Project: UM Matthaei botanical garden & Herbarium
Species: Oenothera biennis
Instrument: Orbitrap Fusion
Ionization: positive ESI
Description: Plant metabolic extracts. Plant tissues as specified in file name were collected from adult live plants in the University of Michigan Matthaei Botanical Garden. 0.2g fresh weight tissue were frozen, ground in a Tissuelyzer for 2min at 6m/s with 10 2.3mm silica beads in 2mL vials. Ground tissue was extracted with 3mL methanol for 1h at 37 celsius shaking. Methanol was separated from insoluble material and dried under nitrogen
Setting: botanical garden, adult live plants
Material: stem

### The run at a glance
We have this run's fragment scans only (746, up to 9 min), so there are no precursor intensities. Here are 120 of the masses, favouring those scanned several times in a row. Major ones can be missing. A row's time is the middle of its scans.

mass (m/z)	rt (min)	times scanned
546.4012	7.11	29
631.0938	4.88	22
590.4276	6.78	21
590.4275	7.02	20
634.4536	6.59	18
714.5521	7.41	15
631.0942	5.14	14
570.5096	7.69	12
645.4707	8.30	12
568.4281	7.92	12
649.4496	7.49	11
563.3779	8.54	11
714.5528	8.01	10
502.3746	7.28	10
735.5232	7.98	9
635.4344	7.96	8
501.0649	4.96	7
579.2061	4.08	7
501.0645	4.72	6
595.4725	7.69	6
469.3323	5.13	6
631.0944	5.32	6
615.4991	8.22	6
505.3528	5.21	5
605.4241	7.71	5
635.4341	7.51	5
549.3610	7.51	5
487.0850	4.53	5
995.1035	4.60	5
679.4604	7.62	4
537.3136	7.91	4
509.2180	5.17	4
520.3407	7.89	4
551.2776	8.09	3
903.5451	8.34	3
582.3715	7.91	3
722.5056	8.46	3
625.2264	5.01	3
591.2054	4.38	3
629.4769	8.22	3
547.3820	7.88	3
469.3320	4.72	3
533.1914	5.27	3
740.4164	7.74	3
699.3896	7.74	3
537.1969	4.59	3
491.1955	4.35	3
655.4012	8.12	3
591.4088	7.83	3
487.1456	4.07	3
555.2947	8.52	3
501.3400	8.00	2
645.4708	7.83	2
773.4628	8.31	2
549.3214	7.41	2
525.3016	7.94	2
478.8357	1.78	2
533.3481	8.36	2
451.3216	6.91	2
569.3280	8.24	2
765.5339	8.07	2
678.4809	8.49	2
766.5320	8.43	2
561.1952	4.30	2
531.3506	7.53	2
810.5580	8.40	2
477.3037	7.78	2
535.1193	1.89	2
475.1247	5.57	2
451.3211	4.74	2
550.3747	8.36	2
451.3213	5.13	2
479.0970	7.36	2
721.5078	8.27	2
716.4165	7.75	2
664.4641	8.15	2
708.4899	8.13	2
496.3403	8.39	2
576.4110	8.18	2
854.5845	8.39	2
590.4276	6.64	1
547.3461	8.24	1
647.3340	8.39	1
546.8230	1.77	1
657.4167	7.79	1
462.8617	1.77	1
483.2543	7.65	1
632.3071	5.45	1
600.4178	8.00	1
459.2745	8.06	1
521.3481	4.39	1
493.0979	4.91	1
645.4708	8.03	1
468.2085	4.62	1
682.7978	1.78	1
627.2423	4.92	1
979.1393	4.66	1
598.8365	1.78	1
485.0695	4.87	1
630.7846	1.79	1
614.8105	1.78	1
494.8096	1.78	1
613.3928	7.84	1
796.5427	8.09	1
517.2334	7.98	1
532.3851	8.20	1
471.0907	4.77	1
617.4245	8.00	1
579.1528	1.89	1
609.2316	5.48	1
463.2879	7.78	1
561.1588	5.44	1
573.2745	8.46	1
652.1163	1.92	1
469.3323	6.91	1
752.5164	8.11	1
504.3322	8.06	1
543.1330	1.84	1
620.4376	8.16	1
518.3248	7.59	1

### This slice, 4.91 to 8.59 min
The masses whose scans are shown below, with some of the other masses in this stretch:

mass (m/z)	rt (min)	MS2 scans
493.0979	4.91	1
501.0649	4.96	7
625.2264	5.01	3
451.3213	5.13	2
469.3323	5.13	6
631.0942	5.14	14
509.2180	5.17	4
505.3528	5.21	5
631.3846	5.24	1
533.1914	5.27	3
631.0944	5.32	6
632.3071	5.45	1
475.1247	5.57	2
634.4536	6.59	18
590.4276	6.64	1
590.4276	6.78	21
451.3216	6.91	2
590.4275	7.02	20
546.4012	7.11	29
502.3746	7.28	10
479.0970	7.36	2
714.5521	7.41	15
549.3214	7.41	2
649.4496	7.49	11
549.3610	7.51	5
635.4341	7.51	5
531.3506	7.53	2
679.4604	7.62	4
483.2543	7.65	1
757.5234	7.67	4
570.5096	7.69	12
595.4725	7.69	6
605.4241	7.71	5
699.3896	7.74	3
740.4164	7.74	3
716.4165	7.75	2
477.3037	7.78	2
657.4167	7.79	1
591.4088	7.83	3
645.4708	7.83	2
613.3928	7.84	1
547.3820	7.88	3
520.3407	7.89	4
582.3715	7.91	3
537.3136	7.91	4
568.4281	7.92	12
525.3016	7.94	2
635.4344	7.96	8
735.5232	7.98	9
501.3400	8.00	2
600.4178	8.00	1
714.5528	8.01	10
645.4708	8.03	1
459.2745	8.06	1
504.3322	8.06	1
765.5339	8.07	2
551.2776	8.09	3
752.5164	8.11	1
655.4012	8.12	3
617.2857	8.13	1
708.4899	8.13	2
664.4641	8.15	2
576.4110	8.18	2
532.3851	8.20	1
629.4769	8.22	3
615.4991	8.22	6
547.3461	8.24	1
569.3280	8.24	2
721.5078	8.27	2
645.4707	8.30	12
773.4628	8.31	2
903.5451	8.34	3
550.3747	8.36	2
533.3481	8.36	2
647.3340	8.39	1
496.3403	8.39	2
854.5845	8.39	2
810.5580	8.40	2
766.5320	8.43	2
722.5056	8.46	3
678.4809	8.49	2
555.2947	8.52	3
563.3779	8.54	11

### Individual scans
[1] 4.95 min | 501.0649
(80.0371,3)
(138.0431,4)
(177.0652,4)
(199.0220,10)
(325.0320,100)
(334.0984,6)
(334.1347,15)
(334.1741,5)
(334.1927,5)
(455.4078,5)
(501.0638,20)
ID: Ion formula probably C21H18NaO13+. A better scan would help confirm this.
Peak formulas, by exact mass:
- 501.0638 C21H18NaO13+ precursor
- 325.0320 C15H10NaO7+
- 199.0220 C6H8NaO6+

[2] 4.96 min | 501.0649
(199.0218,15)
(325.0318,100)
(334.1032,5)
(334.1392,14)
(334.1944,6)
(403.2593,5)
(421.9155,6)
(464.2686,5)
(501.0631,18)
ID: Tentatively Quercetin-3-O-glucuronide, O=C(O)C1OC(Oc2c(-c3ccc(O)c(O)c3)oc3cc(O)cc(O)c3c2=O)C(O)C(O)C1O or a related isomer (C21H18O13, [M+Na]+).
Peak formulas, by exact mass:
- 501.0631 C21H18NaO13+ precursor
- 325.0318 C15H10NaO7+
- 199.0218 C6H8NaO6+
Possible structures for C21H18O13 [M+Na]+ (probability):
- Quercetin-3-O-glucuronide, O=C(O)C1OC(Oc2c(-c3ccc(O)c(O)c3)oc3cc(O)cc(O)c3c2=O)C(O)C(O)C1O, p=33%
- O=C(O)C1OC(Oc2cc(O)cc3oc(-c4ccc(O)c(O)c4)c(O)c(=O)c23)C(O)C(O)C1O, p=5%
- other, p=62%

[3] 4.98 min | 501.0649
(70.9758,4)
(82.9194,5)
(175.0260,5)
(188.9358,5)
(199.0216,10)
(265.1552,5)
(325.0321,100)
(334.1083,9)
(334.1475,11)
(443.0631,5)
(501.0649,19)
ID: Tentatively Quercetin-3-O-glucuronide, O=C(O)C1OC(Oc2c(-c3ccc(O)c(O)c3)oc3cc(O)cc(O)c3c2=O)C(O)C(O)C1O or a related isomer (C21H18O13, [M+Na]+). A better scan would help confirm this.
Peak formulas, by exact mass:
- 501.0649 C21H18NaO13+ precursor
- 443.0631 C21H15O11+
- 325.0321 C15H10NaO7+
- 199.0216 C6H8NaO6+
Possible structures for C21H18O13 [M+Na]+ (probability):
- Quercetin-3-O-glucuronide, O=C(O)C1OC(Oc2c(-c3ccc(O)c(O)c3)oc3cc(O)cc(O)c3c2=O)C(O)C(O)C1O, p=30%
- O=C(O)C1OC(Oc2cc(O)cc3oc(-c4ccc(O)c(O)c4)c(O)c(=O)c23)C(O)C(O)C1O, p=5%
- other, p=65%

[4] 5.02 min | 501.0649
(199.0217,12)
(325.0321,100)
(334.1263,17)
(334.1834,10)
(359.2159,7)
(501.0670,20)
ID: Ion formula probably C21H18NaO13+.
Peak formulas, by exact mass:
- 501.0670 C21H18NaO13+ precursor
- 325.0321 C15H10NaO7+
- 199.0217 C6H8NaO6+
Possible structures for C21H18O13 [M+Na]+ (probability):
- O=C(O)C1OC(Oc2cc(O)cc3oc(-c4ccc(O)c(O)c4)c(O)c(=O)c23)C(O)C(O)C1O, p=8%
- O=C(O)C1OC(Oc2c(O)cc(O)c3c(=O)c(O)c(-c4ccc(O)cc4)oc23)C(O)C(O)C1O, p=5%
- other, p=87%

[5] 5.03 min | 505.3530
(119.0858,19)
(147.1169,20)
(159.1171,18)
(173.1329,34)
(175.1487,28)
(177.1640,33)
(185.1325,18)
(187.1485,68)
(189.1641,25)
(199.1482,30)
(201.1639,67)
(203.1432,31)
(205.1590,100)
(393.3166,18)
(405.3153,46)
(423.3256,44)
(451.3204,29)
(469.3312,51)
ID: Ion C30H49O6+, likely [M+H]+ of C30H48O6; structure open. Likely class: Prenol lipids.
Peak formulas, by exact mass:
- 469.3312 C30H45O4+
- 451.3204 C30H43O3+
- 423.3256 C29H43O2+
- 405.3153 C29H41O+
- 393.3166 C28H41O+
- 205.1590 C14H21O+
- 203.1432 C14H19O+
- 201.1639 C15H21+
- 199.1482 C15H19+
- 189.1641 C14H21+
- 187.1485 C14H19+
- 185.1325 C14H17+
- 177.1640 C13H21+
- 175.1487 C13H19+
- 173.1329 C13H17+
- 159.1171 C12H15+
- 147.1169 C11H15+
- 119.0858 C9H11+
Possible structures for C30H48O6 [M+H]+ (probability):
- Myrianthic acid, CC1CCC2(C(=O)O)CCC3(C)C(=CCC4C5(C)CC(O)C(O)C(C)(CO)C5CCC43C)C2C1(C)O, p=15%
- Arjungenin, CC1(C)CCC2(C(=O)O)CCC3(C)C(=CCC4C5(C)CC(O)C(O)C(C)(CO)C5CCC43C)C2C1O, p=10%
- 1,2,3,19-Tetrahydroxyurs-12-en-28-oic acid, CC1CCC2(C(=O)O)CCC3(C)C(=CCC4C5(C)C(O)C(O)C(O)C(C)(C)C5CCC43C)C2C1(C)O, p=4%
- other, p=71%

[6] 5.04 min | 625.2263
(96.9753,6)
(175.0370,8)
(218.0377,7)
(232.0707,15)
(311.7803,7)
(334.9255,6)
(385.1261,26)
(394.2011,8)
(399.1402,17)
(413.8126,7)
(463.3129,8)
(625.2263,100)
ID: Ion formula probably C31H38NaO12+.
Peak formulas, by exact mass:
- 625.2263 C31H38NaO12+ precursor
- 399.1402 C20H24NaO7+
- 385.1261 C19H22NaO7+
- 232.0707 C11H13NaO4+•
- 175.0370 C8H8NaO3+

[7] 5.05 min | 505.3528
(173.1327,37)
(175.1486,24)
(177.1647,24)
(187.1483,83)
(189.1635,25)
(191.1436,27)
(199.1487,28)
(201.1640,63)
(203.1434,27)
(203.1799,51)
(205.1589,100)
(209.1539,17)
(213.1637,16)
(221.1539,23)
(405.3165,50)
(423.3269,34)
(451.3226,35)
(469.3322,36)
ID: Ion C30H49O6+, likely [M+H]+ of C30H48O6; structure open. Likely class: Prenol lipids.
Peak formulas, by exact mass:
- 469.3322 C30H45O4+
- 451.3226 C30H43O3+
- 423.3269 C29H43O2+
- 405.3165 C29H41O+
- 221.1539 C14H21O2+
- 213.1637 C16H21+
- 209.1539 C13H21O2+
- 205.1589 C14H21O+
- 203.1799 C15H23+
- 203.1434 C14H19O+
- 201.1640 C15H21+
- 199.1487 C15H19+
- 191.1436 C13H19O+
- 189.1635 C14H21+
- 187.1483 C14H19+
- 177.1647 C13H21+
- 175.1486 C13H19+
- 173.1327 C13H17+
Possible structures for C30H48O6 [M+H]+ (probability):
- Myrianthic acid, CC1CCC2(C(=O)O)CCC3(C)C(=CCC4C5(C)CC(O)C(O)C(C)(CO)C5CCC43C)C2C1(C)O, p=15%
- Arjungenin, CC1(C)CCC2(C(=O)O)CCC3(C)C(=CCC4C5(C)CC(O)C(O)C(C)(CO)C5CCC43C)C2C1O, p=10%
- 1,2,3,19-Tetrahydroxyurs-12-en-28-oic acid, CC1CCC2(C(=O)O)CCC3(C)C(=CCC4C5(C)C(O)C(O)C(O)C(C)(C)C5CCC43C)C2C1(C)O, p=4%
- other, p=71%

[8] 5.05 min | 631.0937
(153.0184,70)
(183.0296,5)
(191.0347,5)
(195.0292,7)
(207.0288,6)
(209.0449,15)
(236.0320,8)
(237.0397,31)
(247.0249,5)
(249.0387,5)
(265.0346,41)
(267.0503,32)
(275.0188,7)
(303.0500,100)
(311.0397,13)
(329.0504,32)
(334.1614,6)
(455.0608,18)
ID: Tentatively O=C(OC1C(Oc2c(-c3ccc(O)c(O)c3)oc3cc(O)cc(O)c3c2=O)OC(C(=O)O)C(O)C1O)c1cc(O)c(O)c(O)c1 or a related isomer (C28H22O17, [M+H]+). Likely class: Flavonoids.
Peak formulas, by exact mass:
- 455.0608 C22H15O11+
- 329.0504 C13H13O10+
- 311.0397 C13H11O9+
- 303.0500 C15H11O7+
- 275.0188 C13H7O7+
- 267.0503 C12H11O7+
- 265.0346 C12H9O7+
- 249.0387 C12H9O6+
- 247.0249 C12H7O6+
- 237.0397 C11H9O6+
- 209.0449 C10H9O5+
- 207.0288 C10H7O5+
- 195.0292 C9H7O5+
- 191.0347 C10H7O4+
- 183.0296 C8H7O5+
- 153.0184 C7H5O4+
Possible structures for C28H22O17 [M+H]+ (probability):
- O=C(OC1C(Oc2c(-c3ccc(O)c(O)c3)oc3cc(O)cc(O)c3c2=O)OC(C(=O)O)C(O)C1O)c1cc(O)c(O)c(O)c1, p=35%
- other, p=65%

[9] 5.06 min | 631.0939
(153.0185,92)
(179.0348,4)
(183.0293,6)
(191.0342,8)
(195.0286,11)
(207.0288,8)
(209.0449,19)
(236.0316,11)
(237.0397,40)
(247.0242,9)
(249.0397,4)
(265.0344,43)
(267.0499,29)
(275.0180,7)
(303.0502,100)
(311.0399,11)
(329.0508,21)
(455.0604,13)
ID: Tentatively O=C(OC1C(Oc2c(-c3ccc(O)c(O)c3)oc3cc(O)cc(O)c3c2=O)OC(C(=O)O)C(O)C1O)c1cc(O)c(O)c(O)c1 or a related isomer (C28H22O17, [M+H]+). Likely class: Flavonoids.
Peak formulas, by exact mass:
- 455.0604 C22H15O11+
- 329.0508 C13H13O10+
- 311.0399 C13H11O9+
- 303.0502 C15H11O7+
- 275.0180 C13H7O7+
- 267.0499 C12H11O7+
- 265.0344 C12H9O7+
- 249.0397 C12H9O6+
- 247.0242 C12H7O6+
- 237.0397 C11H9O6+
- 236.0316 C11H8O6+•
- 209.0449 C10H9O5+
- 207.0288 C10H7O5+
- 195.0286 C9H7O5+
- 191.0342 C10H7O4+
- 183.0293 C8H7O5+
- 179.0348 C9H7O4+
- 153.0185 C7H5O4+
Possible structures for C28H22O17 [M+H]+ (probability):
- O=C(OC1C(Oc2c(-c3ccc(O)c(O)c3)oc3cc(O)cc(O)c3c2=O)OC(C(=O)O)C(O)C1O)c1cc(O)c(O)c(O)c1, p=35%
- other, p=65%

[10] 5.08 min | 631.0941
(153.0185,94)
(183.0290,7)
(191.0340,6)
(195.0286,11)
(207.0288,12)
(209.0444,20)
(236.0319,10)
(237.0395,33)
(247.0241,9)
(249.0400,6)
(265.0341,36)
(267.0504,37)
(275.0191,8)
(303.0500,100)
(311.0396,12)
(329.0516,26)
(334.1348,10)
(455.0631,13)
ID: Tentatively O=C(OC1C(Oc2c(-c3ccc(O)c(O)c3)oc3cc(O)cc(O)c3c2=O)OC(C(=O)O)C(O)C1O)c1cc(O)c(O)c(O)c1 or a related isomer (C28H22O17, [M+H]+). Likely class: Flavonoids.
Peak formulas, by exact mass:
- 455.0631 C22H15O11+
- 329.0516 C13H13O10+
- 311.0396 C13H11O9+
- 303.0500 C15H11O7+
- 275.0191 C13H7O7+
- 267.0504 C12H11O7+
- 265.0341 C12H9O7+
- 249.0400 C12H9O6+
- 247.0241 C12H7O6+
- 237.0395 C11H9O6+
- 209.0444 C10H9O5+
- 207.0288 C10H7O5+
- 195.0286 C9H7O5+
- 191.0340 C10H7O4+
- 183.0290 C8H7O5+
- 153.0185 C7H5O4+
Possible structures for C28H22O17 [M+H]+ (probability):
- O=C(OC1C(Oc2c(-c3ccc(O)c(O)c3)oc3cc(O)cc(O)c3c2=O)OC(C(=O)O)C(O)C1O)c1cc(O)c(O)c(O)c1, p=35%
- other, p=65%

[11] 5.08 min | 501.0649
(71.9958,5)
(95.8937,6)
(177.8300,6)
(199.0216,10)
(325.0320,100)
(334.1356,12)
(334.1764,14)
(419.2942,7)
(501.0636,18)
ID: Ion formula probably C21H18NaO13+. A better scan would help confirm this.
Peak formulas, by exact mass:
- 501.0636 C21H18NaO13+ precursor
- 325.0320 C15H10NaO7+
- 199.0216 C6H8NaO6+

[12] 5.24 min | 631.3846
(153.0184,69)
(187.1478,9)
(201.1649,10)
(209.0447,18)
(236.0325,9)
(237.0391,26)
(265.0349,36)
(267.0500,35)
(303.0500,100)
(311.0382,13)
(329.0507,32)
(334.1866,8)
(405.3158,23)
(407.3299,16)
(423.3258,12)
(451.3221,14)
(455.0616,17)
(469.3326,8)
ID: Ion formula probably C36H55O9+.
Peak formulas, by exact mass:
- 469.3326 C30H45O4+
- 451.3221 C30H43O3+
- 423.3258 C29H43O2+
- 407.3299 C29H43O+
- 405.3158 C29H41O+
- 303.0500 C15H11O7+
- 267.0500 C12H11O7+
- 265.0349 C12H9O7+
- 237.0391 C11H9O6+
- 209.0447 C10H9O5+
- 201.1649 C15H21+
- 187.1478 C14H19+
- 153.0184 C7H5O4+

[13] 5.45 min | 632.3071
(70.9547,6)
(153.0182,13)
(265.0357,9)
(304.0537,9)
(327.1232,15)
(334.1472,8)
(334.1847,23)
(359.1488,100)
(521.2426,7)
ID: Candidate ion formulas, none certain: C33H46NO11+, score 0.55. Under C33H46NO11+: peaks explained: 359.1488 C20H23O6+, 334.1847 C15H28NO7+, 327.1232 C19H19O5+, 265.0357 C12H9O7+, 153.0182 C7H5O4+. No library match.

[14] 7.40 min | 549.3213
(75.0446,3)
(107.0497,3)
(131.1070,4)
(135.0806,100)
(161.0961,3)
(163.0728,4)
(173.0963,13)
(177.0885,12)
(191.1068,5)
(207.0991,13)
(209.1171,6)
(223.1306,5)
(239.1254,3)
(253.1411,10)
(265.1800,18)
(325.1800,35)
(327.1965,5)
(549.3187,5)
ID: Ion formula probably C34H45O6+.
Peak formulas, by exact mass:
- 549.3187 C34H45O6+ precursor
- 327.1965 C21H27O3+
- 325.1800 C21H25O3+
- 265.1800 C16H25O3+
- 209.1171 C12H17O3+
- 191.1068 C12H15O2+
- 173.0963 C12H13O+
- 135.0806 C9H11O+
- 131.1070 C7H15O2+

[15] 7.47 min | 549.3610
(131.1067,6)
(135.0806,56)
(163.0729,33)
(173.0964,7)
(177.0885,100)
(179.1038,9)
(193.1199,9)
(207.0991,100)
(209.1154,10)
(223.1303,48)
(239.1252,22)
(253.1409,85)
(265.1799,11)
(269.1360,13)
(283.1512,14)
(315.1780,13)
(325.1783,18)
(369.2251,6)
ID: Small ions: 135.0806 C9H11O+. Candidate ion formulas, none certain: C26H54NaO10+, score 0.12. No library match.

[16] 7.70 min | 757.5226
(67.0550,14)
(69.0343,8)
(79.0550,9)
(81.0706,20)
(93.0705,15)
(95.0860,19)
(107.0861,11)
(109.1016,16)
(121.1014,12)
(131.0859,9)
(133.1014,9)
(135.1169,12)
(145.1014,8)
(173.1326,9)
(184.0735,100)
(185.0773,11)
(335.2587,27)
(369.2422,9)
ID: Small ions: 173.1326 C13H17+, 145.1014 C11H13+, 135.1169 C10H15+, 133.1014 C10H13+, 131.0859 C10H11+, 121.1014 C9H13+, 109.1016 C8H13+, 107.0861 C8H11+, 95.0860 C7H11+, 93.0705 C7H9+, 81.0706 C6H9+, 79.0550 C6H7+, 69.0343 C4H5O+, 67.0550 C5H7+. Candidate ion formulas, none certain: C45H73O9+, score 0.18. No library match.

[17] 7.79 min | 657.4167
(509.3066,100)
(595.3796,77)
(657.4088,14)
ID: Ion formula probably C37H60NaO8+. The selected precursor is its M+2 isotope peak.

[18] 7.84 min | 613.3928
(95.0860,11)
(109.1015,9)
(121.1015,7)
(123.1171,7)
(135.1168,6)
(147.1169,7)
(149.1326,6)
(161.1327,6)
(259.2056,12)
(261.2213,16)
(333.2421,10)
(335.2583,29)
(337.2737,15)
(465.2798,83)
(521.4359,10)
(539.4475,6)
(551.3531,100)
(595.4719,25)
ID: Small ions: 161.1327 C12H17+, 149.1326 C11H17+, 147.1169 C11H15+, 135.1168 C10H15+, 123.1171 C9H15+, 121.1015 C9H13+, 109.1015 C8H13+, 95.0860 C7H11+. No confident formula. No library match.

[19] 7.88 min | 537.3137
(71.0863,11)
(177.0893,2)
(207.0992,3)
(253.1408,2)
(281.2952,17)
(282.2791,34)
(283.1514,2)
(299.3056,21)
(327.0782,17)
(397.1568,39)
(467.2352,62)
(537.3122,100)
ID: Ion formula probably C33H46O4P+.
Peak formulas, by exact mass:
- 537.3122 C33H46O4P+ precursor
- 467.2352 C28H36O4P+
- 397.1568 C23H26O4P+
- 327.0782 C18H16O4P+
- 71.0863 C5H11+
Possible structures for C33H45O4P [M+H]+ (probability):
- tris[4-(2-methylbutan-2-yl)phenyl] phosphate, CCC(C)(C)c1ccc(OP(=O)(Oc2ccc(C(C)(C)CC)cc2)Oc2ccc(C(C)(C)CC)cc2)cc1, p=51%
- other, p=49%

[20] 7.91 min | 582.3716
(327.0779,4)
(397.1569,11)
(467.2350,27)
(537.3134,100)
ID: Mass differences fit C2H7N to 537.3134. Candidate ion formulas, none certain: C35H53NO4P+, score 0.08. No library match.

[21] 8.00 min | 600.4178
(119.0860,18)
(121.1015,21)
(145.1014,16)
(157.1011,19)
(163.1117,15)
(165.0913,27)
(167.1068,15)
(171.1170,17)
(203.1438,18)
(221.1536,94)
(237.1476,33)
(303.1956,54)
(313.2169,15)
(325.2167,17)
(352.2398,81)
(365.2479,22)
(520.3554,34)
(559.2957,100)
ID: Small ions: 171.1170 C13H15+, 157.1011 C12H13+, 145.1014 C11H13+, 121.1015 C9H13+, 119.0860 C9H11+. No confident formula. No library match.

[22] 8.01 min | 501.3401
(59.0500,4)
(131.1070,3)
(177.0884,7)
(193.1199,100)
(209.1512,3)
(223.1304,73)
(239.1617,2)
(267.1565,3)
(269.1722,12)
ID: Candidate ion formulas, none certain: C25H50NaO8+, score 0.26. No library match.

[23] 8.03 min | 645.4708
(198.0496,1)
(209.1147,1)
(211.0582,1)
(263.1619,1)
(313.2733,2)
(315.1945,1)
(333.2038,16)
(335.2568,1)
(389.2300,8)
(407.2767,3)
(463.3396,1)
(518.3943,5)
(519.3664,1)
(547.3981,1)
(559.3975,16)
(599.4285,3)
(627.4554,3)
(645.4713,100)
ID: Ion C37H66NaO7+, likely [M+Na]+ of C37H66O7; structure open. Likely class: Glycerolipids.
Peak formulas, by exact mass:
- 645.4713 C37H66NaO7+ precursor
- 599.4285 C35H60NaO6+
- 463.3396 C26H48NaO5+
- 407.2767 C22H40NaO5+
- 389.2300 C21H34NaO5+
- 333.2038 C18H30NaO4+
- 313.2733 C19H37O3+
- 263.1619 C14H24NaO3+
- 211.0582 C8H12NaO5+
- 209.1147 C10H18NaO3+

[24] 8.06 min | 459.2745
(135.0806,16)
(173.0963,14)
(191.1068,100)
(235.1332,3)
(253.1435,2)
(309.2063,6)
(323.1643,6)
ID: Likely CCCCOCCOCC(O)COc1ccc(C(C)(C)c2ccc(OCC3CO3)cc2)cc1 (C27H38O6, [M+H]+). Likely class: Benzene and substituted derivatives.
Peak formulas, by exact mass:
- 309.2063 C18H29O4+
- 191.1068 C12H15O2+
- 173.0963 C12H13O+
- 135.0806 C9H11O+
Possible structures for C27H38O6 [M+H]+ (probability):
- CCCCOCCOCC(O)COc1ccc(C(C)(C)c2ccc(OCC3CO3)cc2)cc1, p=71%
- other, p=29%

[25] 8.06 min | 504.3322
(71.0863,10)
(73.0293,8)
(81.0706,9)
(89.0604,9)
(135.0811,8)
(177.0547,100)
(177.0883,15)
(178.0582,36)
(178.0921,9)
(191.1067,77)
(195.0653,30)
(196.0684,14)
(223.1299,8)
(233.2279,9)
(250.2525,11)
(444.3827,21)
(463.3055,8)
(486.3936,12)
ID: Ion formula probably C29H46NO6+.
Peak formulas, by exact mass:
- 463.3055 C27H43O6+
- 250.2525 C17H32N+
- 195.0653 C10H11O4+
- 191.1067 C12H15O2+
- 177.0547 C10H9O3+
- 135.0811 C9H11O+
- 81.0706 C6H9+
- 73.0293 C3H5O2+
- 71.0863 C5H11+

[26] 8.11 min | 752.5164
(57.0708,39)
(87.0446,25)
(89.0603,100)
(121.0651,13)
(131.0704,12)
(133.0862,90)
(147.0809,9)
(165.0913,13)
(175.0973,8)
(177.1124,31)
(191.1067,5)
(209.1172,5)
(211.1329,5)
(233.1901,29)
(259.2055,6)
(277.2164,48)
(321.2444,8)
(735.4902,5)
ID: Likely CC(C)(C)CC(C)(C)c1ccc(OCCOCCOCCOCCOCCOCCOCCOCCOCCOCCOCCOCCO)cc1 (C38H70O13, [M+NH4]+). Likely class: Benzene and substituted derivatives.
Peak formulas, by exact mass:
- 735.4902 C38H71O13+
- 321.2444 C20H33O3+
- 277.2164 C18H29O2+
- 259.2055 C18H27O+
- 233.1901 C16H25O+
- 211.1329 C12H19O3+
- 209.1172 C12H17O3+
- 191.1067 C12H15O2+
- 177.1124 C8H17O4+
- 175.0973 C8H15O4+
- 165.0913 C10H13O2+
- 147.0809 C10H11O+
- 133.0862 C6H13O3+
- 131.0704 C6H11O3+
- 121.0651 C8H9O+
- 89.0603 C4H9O2+
- 87.0446 C4H7O2+
- 57.0708 C4H9+
Possible structures for C38H70O13 [M+NH4]+ (probability):
- CC(C)(C)CC(C)(C)c1ccc(OCCOCCOCCOCCOCCOCCOCCOCCOCCOCCOCCOCCO)cc1, p=74%
- CCCCCCCCc1ccc(OCCOCCOCCOCCOCCOCCOCCOCCOCCOCCOCCOCCO)cc1, p=4%
- other, p=22%

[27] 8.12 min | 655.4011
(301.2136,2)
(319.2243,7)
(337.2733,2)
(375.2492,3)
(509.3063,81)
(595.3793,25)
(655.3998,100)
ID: Mass differences fit C2H4O2 to 595.3793. Candidate ion formulas, none certain: C30H59N2O13+, score 0.11. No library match.

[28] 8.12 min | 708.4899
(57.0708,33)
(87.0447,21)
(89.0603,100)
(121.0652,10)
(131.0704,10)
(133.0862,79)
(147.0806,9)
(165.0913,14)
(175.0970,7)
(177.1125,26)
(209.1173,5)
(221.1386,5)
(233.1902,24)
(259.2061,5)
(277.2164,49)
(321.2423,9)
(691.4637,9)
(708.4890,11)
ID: Tentatively Octoxynol-11, CC(C)(C)CC(C)(C)c1ccc(OCCOCCOCCOCCOCCOCCOCCOCCOCCOCCOCCO)cc1 (C36H66O12, [M+NH4]+).
Peak formulas, by exact mass:
- 708.4890 C36H70NO12+ precursor
- 691.4637 C36H67O12+
- 321.2423 C20H33O3+
- 277.2164 C18H29O2+
- 259.2061 C18H27O+
- 233.1902 C16H25O+
- 221.1386 C10H21O5+
- 209.1173 C12H17O3+
- 177.1125 C8H17O4+
- 175.0970 C8H15O4+
- 165.0913 C10H13O2+
- 147.0806 C10H11O+
- 133.0862 C6H13O3+
- 131.0704 C6H11O3+
- 121.0652 C8H9O+
- 89.0603 C4H9O2+
- 87.0447 C4H7O2+
- 57.0708 C4H9+
Possible structures for C36H66O12 [M+NH4]+ (probability):
- Octoxynol-11, CC(C)(C)CC(C)(C)c1ccc(OCCOCCOCCOCCOCCOCCOCCOCCOCCOCCOCCO)cc1, p=57%
- CCCCCCCCc1ccc(OCCOCCOCCOCCOCCOCCOCCOCCOCCOCCOCCO)cc1, p=8%
- other, p=35%

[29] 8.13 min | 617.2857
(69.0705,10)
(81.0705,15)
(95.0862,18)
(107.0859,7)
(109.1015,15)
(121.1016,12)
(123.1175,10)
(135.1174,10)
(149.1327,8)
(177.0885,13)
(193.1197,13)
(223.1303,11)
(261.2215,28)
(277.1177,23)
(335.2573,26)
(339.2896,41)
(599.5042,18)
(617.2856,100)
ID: Small ions: 149.1327 C11H17+, 135.1174 C10H15+, 123.1175 C9H15+, 121.1016 C9H13+, 109.1015 C8H13+, 107.0859 C8H11+, 95.0862 C7H11+, 81.0705 C6H9+, 69.0705 C5H9+. No confident formula. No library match.

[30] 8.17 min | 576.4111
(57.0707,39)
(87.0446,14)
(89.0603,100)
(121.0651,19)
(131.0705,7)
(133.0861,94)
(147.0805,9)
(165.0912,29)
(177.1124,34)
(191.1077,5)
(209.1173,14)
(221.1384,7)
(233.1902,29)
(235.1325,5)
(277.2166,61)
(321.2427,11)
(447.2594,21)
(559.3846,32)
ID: Tentatively Anapoe-X-114, CC(C)(C)CC(C)(C)c1ccc(OCCOCCOCCOCCOCCOCCOCCOCCO)cc1 (C30H54O9, [M+NH4]+).
Peak formulas, by exact mass:
- 559.3846 C30H55O9+
- 447.2594 C22H39O9+
- 277.2166 C18H29O2+
- 235.1325 C14H19O3+
- 233.1902 C16H25O+
- 221.1384 C10H21O5+
- 209.1173 C12H17O3+
- 191.1077 C12H15O2+
- 177.1124 C8H17O4+
- 165.0912 C10H13O2+
- 147.0805 C10H11O+
- 133.0861 C6H13O3+
- 131.0705 C6H11O3+
- 121.0651 C8H9O+
- 89.0603 C4H9O2+
- 87.0446 C4H7O2+
- 57.0707 C4H9+
Possible structures for C30H54O9 [M+NH4]+ (probability):
- Anapoe-X-114, CC(C)(C)CC(C)(C)c1ccc(OCCOCCOCCOCCOCCOCCOCCOCCO)cc1, p=54%
- CCCCCCCCc1ccc(OCCOCCOCCOCCOCCOCCOCCOCCO)cc1, p=11%
- other, p=35%

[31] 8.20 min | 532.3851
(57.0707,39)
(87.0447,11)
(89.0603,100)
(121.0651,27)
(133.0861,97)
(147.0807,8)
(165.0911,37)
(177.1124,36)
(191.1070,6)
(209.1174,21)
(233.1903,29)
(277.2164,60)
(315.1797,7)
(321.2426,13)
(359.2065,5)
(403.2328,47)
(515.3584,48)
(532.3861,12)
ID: Likely CC(C)(C)CC(C)(C)c1ccc(OCCOCCOCCOCCOCCOCCOCCO)cc1 (C28H50O8, [M+NH4]+). Likely class: Benzene and substituted derivatives.
Peak formulas, by exact mass:
- 532.3861 C28H54NO8+ precursor
- 515.3584 C28H51O8+
- 403.2328 C20H35O8+
- 359.2065 C18H31O7+
- 315.1797 C16H27O6+
- 277.2164 C18H29O2+
- 233.1903 C16H25O+
- 209.1174 C12H17O3+
- 191.1070 C12H15O2+
- 165.0911 C10H13O2+
- 147.0807 C10H11O+
- 121.0651 C8H9O+
- 87.0447 C4H7O2+
- 57.0707 C4H9+
Possible structures for C28H50O8 [M+NH4]+ (probability):
- CC(C)(C)CC(C)(C)c1ccc(OCCOCCOCCOCCOCCOCCOCCO)cc1, p=79%
- other, p=21%

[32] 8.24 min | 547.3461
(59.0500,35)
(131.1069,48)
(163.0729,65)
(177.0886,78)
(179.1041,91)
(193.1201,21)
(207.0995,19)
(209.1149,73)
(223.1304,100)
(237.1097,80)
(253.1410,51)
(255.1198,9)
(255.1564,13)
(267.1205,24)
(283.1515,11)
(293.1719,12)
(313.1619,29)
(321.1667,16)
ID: Small ions: 131.1069 C7H15O2+, 59.0500 C3H7O+. No confident formula. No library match.

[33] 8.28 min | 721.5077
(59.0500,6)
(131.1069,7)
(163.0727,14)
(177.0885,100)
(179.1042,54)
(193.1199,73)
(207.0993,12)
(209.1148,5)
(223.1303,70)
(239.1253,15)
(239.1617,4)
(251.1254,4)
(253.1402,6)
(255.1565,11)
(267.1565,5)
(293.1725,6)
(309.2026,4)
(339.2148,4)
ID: Small ions: 131.1069 C7H15O2+, 59.0500 C3H7O+. Candidate ion formulas, none certain: C36H74NaO12+, score 0.12. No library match.

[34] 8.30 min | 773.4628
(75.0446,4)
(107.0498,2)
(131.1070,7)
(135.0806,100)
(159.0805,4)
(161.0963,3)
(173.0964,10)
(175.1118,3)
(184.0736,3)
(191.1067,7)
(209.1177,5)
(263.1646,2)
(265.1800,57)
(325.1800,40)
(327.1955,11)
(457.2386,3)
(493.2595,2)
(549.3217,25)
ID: Ion formula probably C47H65O9+.
Peak formulas, by exact mass:
- 549.3217 C34H45O6+
- 327.1955 C21H27O3+
- 325.1800 C21H25O3+
- 265.1800 C16H25O3+
- 209.1177 C12H17O3+
- 191.1067 C12H15O2+
- 173.0964 C12H13O+
- 135.0806 C9H11O+
- 131.1070 C7H15O2+
- 75.0446 C3H7O2+
Possible structures for C47H64O9 [M+H]+ (probability):
- CCCCOCC(O)COc1ccc(C(C)(C)c2ccc(OCC(O)COc3ccc(C(C)(C)c4ccc(OCC(O)COCCCC)cc4)cc3)cc2)cc1 (in silico), p=14%
- other, p=86%

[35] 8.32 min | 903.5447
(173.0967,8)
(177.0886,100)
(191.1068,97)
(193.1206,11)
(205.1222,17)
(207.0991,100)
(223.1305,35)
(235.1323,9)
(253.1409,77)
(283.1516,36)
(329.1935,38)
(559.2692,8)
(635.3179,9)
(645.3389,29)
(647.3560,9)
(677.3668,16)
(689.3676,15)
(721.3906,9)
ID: No confident formula. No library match.

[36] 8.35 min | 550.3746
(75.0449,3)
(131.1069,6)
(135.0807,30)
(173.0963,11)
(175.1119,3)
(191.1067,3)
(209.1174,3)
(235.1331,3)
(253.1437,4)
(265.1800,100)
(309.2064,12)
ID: Tentatively CCCCOCCOCC(O)COc1ccc(C(C)(C)c2ccc(OCC(O)COCCCC)cc2)cc1 (C31H48O7, [M+NH4]+). Likely class: Benzene and substituted derivatives.
Peak formulas, by exact mass:
- 309.2064 C18H29O4+
- 265.1800 C16H25O3+
- 253.1437 C14H21O4+
- 173.0963 C12H13O+
- 135.0807 C9H11O+
- 131.1069 C7H15O2+
Possible structures for C31H48O7 [M+NH4]+ (probability):
- CCCCOCCOCC(O)COc1ccc(C(C)(C)c2ccc(OCC(O)COCCCC)cc2)cc1, p=65%
- CC(C)COCCOCC(O)COc1ccc(C(C)(C)c2ccc(OCC(O)COCC(C)C)cc2)cc1 (in silico), p=3%
- other, p=32%

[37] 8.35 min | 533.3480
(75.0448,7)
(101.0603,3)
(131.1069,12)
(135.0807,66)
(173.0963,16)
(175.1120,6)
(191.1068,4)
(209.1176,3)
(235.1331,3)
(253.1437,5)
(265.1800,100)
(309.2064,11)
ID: Elutes with scan 36, and the two masses fit one molecule, C31H48O7, as [M+NH4]+ there and [M+H]+ here. Likely CCCCOCCOCC(O)COc1ccc(C(C)(C)c2ccc(OCC(O)COCCCC)cc2)cc1 (C31H48O7, [M+H]+). Likely class: Benzene and substituted derivatives.
Peak formulas, by exact mass:
- 309.2064 C18H29O4+
- 265.1800 C16H25O3+
- 253.1437 C14H21O4+
- 175.1120 C12H15O+
- 173.0963 C12H13O+
- 135.0807 C9H11O+
- 131.1069 C7H15O2+
- 75.0448 C3H7O2+
Possible structures for C31H48O7 [M+H]+ (probability):
- CCCCOCCOCC(O)COc1ccc(C(C)(C)c2ccc(OCC(O)COCCCC)cc2)cc1, p=74%
- other, p=26%

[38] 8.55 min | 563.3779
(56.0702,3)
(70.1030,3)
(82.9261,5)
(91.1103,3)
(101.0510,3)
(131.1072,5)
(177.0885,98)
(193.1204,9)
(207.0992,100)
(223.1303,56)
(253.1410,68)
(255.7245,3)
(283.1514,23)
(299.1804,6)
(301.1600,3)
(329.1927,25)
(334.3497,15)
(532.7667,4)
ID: Candidate ion formulas, none certain: C27H56NaO10+, score 0.30. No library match.

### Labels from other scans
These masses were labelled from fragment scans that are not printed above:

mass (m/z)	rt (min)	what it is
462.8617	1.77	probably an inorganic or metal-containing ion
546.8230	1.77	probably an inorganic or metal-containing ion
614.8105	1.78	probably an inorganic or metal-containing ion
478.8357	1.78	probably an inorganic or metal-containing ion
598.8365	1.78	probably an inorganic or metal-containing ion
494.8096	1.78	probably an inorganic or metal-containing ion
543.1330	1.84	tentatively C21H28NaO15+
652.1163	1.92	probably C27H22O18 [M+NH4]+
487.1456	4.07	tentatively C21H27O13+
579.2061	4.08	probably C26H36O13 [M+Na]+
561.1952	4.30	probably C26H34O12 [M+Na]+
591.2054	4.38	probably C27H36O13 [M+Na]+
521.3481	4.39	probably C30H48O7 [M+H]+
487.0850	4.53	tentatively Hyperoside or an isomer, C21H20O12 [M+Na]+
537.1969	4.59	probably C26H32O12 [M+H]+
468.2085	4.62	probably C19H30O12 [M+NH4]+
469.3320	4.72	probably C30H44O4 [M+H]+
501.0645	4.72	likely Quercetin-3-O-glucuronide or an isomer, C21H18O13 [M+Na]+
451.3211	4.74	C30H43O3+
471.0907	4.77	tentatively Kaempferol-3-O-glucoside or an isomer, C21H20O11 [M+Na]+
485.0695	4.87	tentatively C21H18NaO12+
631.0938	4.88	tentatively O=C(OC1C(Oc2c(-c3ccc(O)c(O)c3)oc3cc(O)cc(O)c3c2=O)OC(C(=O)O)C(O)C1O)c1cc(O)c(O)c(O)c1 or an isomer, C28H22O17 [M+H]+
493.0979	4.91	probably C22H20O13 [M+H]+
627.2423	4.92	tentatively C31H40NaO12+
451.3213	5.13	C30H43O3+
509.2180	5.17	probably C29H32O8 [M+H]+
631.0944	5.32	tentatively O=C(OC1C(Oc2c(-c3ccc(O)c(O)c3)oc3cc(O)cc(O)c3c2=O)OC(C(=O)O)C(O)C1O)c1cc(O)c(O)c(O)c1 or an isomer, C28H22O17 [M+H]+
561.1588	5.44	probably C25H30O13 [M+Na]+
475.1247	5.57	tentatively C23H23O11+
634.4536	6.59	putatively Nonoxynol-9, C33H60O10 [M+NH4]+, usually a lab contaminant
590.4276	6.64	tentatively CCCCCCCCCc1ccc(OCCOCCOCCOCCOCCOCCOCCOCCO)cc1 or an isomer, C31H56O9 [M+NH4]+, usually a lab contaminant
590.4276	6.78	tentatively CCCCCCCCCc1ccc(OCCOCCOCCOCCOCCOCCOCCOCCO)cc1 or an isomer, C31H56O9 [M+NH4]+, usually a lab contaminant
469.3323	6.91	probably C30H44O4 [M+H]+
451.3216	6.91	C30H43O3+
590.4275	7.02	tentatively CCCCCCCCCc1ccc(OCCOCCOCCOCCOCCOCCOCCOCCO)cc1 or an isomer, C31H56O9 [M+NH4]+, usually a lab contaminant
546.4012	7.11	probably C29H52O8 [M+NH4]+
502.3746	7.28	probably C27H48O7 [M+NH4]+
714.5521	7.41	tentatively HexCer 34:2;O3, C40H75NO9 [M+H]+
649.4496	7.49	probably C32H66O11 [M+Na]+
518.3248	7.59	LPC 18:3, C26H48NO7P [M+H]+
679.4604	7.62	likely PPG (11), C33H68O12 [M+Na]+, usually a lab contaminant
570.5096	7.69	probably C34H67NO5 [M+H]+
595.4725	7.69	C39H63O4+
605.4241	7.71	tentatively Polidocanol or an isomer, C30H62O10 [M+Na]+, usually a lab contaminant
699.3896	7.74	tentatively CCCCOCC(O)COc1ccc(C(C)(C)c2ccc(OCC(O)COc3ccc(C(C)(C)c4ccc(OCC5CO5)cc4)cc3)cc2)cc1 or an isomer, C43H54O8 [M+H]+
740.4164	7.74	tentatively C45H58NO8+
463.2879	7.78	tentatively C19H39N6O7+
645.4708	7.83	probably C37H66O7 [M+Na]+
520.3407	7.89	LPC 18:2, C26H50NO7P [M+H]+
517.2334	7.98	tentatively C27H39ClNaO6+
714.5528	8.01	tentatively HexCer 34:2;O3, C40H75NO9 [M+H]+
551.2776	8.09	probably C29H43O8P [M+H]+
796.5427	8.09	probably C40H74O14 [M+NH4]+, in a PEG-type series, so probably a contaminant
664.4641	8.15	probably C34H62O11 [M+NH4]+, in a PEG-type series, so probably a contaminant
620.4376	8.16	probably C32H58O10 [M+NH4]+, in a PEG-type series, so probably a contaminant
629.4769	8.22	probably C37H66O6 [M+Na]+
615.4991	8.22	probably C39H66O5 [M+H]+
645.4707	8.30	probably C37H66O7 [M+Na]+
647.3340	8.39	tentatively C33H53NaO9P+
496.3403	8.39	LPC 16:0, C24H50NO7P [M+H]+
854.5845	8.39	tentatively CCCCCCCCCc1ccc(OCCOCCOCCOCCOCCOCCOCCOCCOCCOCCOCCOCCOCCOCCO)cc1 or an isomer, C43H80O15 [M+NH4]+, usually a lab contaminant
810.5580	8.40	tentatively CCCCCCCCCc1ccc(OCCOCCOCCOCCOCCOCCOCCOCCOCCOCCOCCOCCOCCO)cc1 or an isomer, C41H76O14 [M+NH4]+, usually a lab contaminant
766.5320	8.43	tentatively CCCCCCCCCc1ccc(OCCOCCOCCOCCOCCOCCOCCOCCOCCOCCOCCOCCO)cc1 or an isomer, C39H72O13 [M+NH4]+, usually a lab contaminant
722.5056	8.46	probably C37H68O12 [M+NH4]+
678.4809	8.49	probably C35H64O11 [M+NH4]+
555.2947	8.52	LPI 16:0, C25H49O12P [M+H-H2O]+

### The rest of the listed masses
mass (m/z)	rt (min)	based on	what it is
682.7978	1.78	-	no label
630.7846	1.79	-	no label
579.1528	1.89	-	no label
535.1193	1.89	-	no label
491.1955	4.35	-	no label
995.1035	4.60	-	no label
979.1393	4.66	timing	probably [2M+Na]+ of the molecule that gives 501.0645 (likely Quercetin-3-O-glucuronide or an isomer)
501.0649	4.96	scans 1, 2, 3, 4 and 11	tentatively Quercetin-3-O-glucuronide or an isomer, C21H18O13 [M+Na]+
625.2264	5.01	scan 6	tentatively C31H38NaO12+
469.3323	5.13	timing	probably [M+H-2H2O]+ of the molecule that gives 505.3528 (C30H48O6)
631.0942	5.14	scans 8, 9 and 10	tentatively O=C(OC1C(Oc2c(-c3ccc(O)c(O)c3)oc3cc(O)cc(O)c3c2=O)OC(C(=O)O)C(O)C1O)c1cc(O)c(O)c(O)c1 or an isomer, C28H22O17 [M+H]+
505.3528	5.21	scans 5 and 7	probably C30H48O6 [M+H]+
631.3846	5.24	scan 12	tentatively C36H55O9+
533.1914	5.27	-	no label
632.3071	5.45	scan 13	no label
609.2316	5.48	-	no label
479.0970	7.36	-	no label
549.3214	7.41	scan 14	tentatively C34H45O6+
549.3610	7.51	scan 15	no label
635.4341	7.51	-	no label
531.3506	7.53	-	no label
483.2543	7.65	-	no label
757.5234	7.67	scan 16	no label
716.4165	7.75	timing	probably [M+NH4]+ of the molecule that gives 699.3896 (C43H54O8)
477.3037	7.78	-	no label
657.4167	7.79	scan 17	perhaps an isotope peak of C37H60NaO8+
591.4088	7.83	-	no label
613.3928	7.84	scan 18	no label
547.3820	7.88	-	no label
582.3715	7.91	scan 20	no label
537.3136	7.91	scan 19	tentatively C33H46O4P+
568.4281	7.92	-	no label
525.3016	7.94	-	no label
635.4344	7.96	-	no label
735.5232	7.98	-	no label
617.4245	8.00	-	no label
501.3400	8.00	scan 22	no label
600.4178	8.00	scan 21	no label
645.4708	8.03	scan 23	probably C37H66O7 [M+Na]+
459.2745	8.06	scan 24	likely CCCCOCCOCC(O)COc1ccc(C(C)(C)c2ccc(OCC3CO3)cc2)cc1, C27H38O6 [M+H]+, usually a lab contaminant
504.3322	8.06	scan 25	tentatively C29H46NO6+
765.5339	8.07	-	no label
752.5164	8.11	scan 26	likely CC(C)(C)CC(C)(C)c1ccc(OCCOCCOCCOCCOCCOCCOCCOCCOCCOCCOCCOCCO)cc1, C38H70O13 [M+NH4]+, usually a lab contaminant
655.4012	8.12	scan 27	no label
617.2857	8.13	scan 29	no label
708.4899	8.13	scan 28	tentatively Octoxynol-11, C36H66O12 [M+NH4]+, usually a lab contaminant
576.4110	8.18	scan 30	tentatively Anapoe-X-114, C30H54O9 [M+NH4]+, usually a lab contaminant
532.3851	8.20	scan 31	likely CC(C)(C)CC(C)(C)c1ccc(OCCOCCOCCOCCOCCOCCOCCO)cc1, C28H50O8 [M+NH4]+, usually a lab contaminant
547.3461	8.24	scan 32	no label
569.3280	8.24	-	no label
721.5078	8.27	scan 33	no label
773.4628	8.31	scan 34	tentatively C47H65O9+
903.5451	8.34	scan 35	no label
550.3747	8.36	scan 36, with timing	probably [M+NH4]+ of the molecule that gives 533.3481 (C31H48O7), usually a lab contaminant
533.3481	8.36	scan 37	likely CCCCOCCOCC(O)COc1ccc(C(C)(C)c2ccc(OCC(O)COCCCC)cc2)cc1, C31H48O7 [M+H]+, usually a lab contaminant
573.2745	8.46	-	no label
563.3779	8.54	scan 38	no label

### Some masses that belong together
- At 4.72 min, 2 masses probably come from one molecule, likely Quercetin-3-O-glucuronide or an isomer (C21H18O13): 501.0645 [M+Na]+ and 979.1393 [2M+Na]+.
- At 5.21 min, 2 masses probably come from one molecule, C30H48O6: 505.3528 [M+H]+ and 469.3323 [M+H-2H2O]+.
- At 7.74 min, 2 masses probably come from one molecule, tentatively CCCCOCC(O)COc1ccc(C(C)(C)c2ccc(OCC(O)COc3ccc(C(C)(C)c4ccc(OCC5CO5)cc4)cc3)cc2)cc1 or an isomer (C43H54O8): 699.3896 [M+H]+ and 716.4165 [M+NH4]+.
- At 8.36 min, 2 masses probably come from one molecule, likely CCCCOCCOCC(O)COc1ccc(C(C)(C)c2ccc(OCC(O)COCCCC)cc2)cc1 (C31H48O7), usually a lab contaminant: 533.3481 [M+H]+ and 550.3747 [M+NH4]+.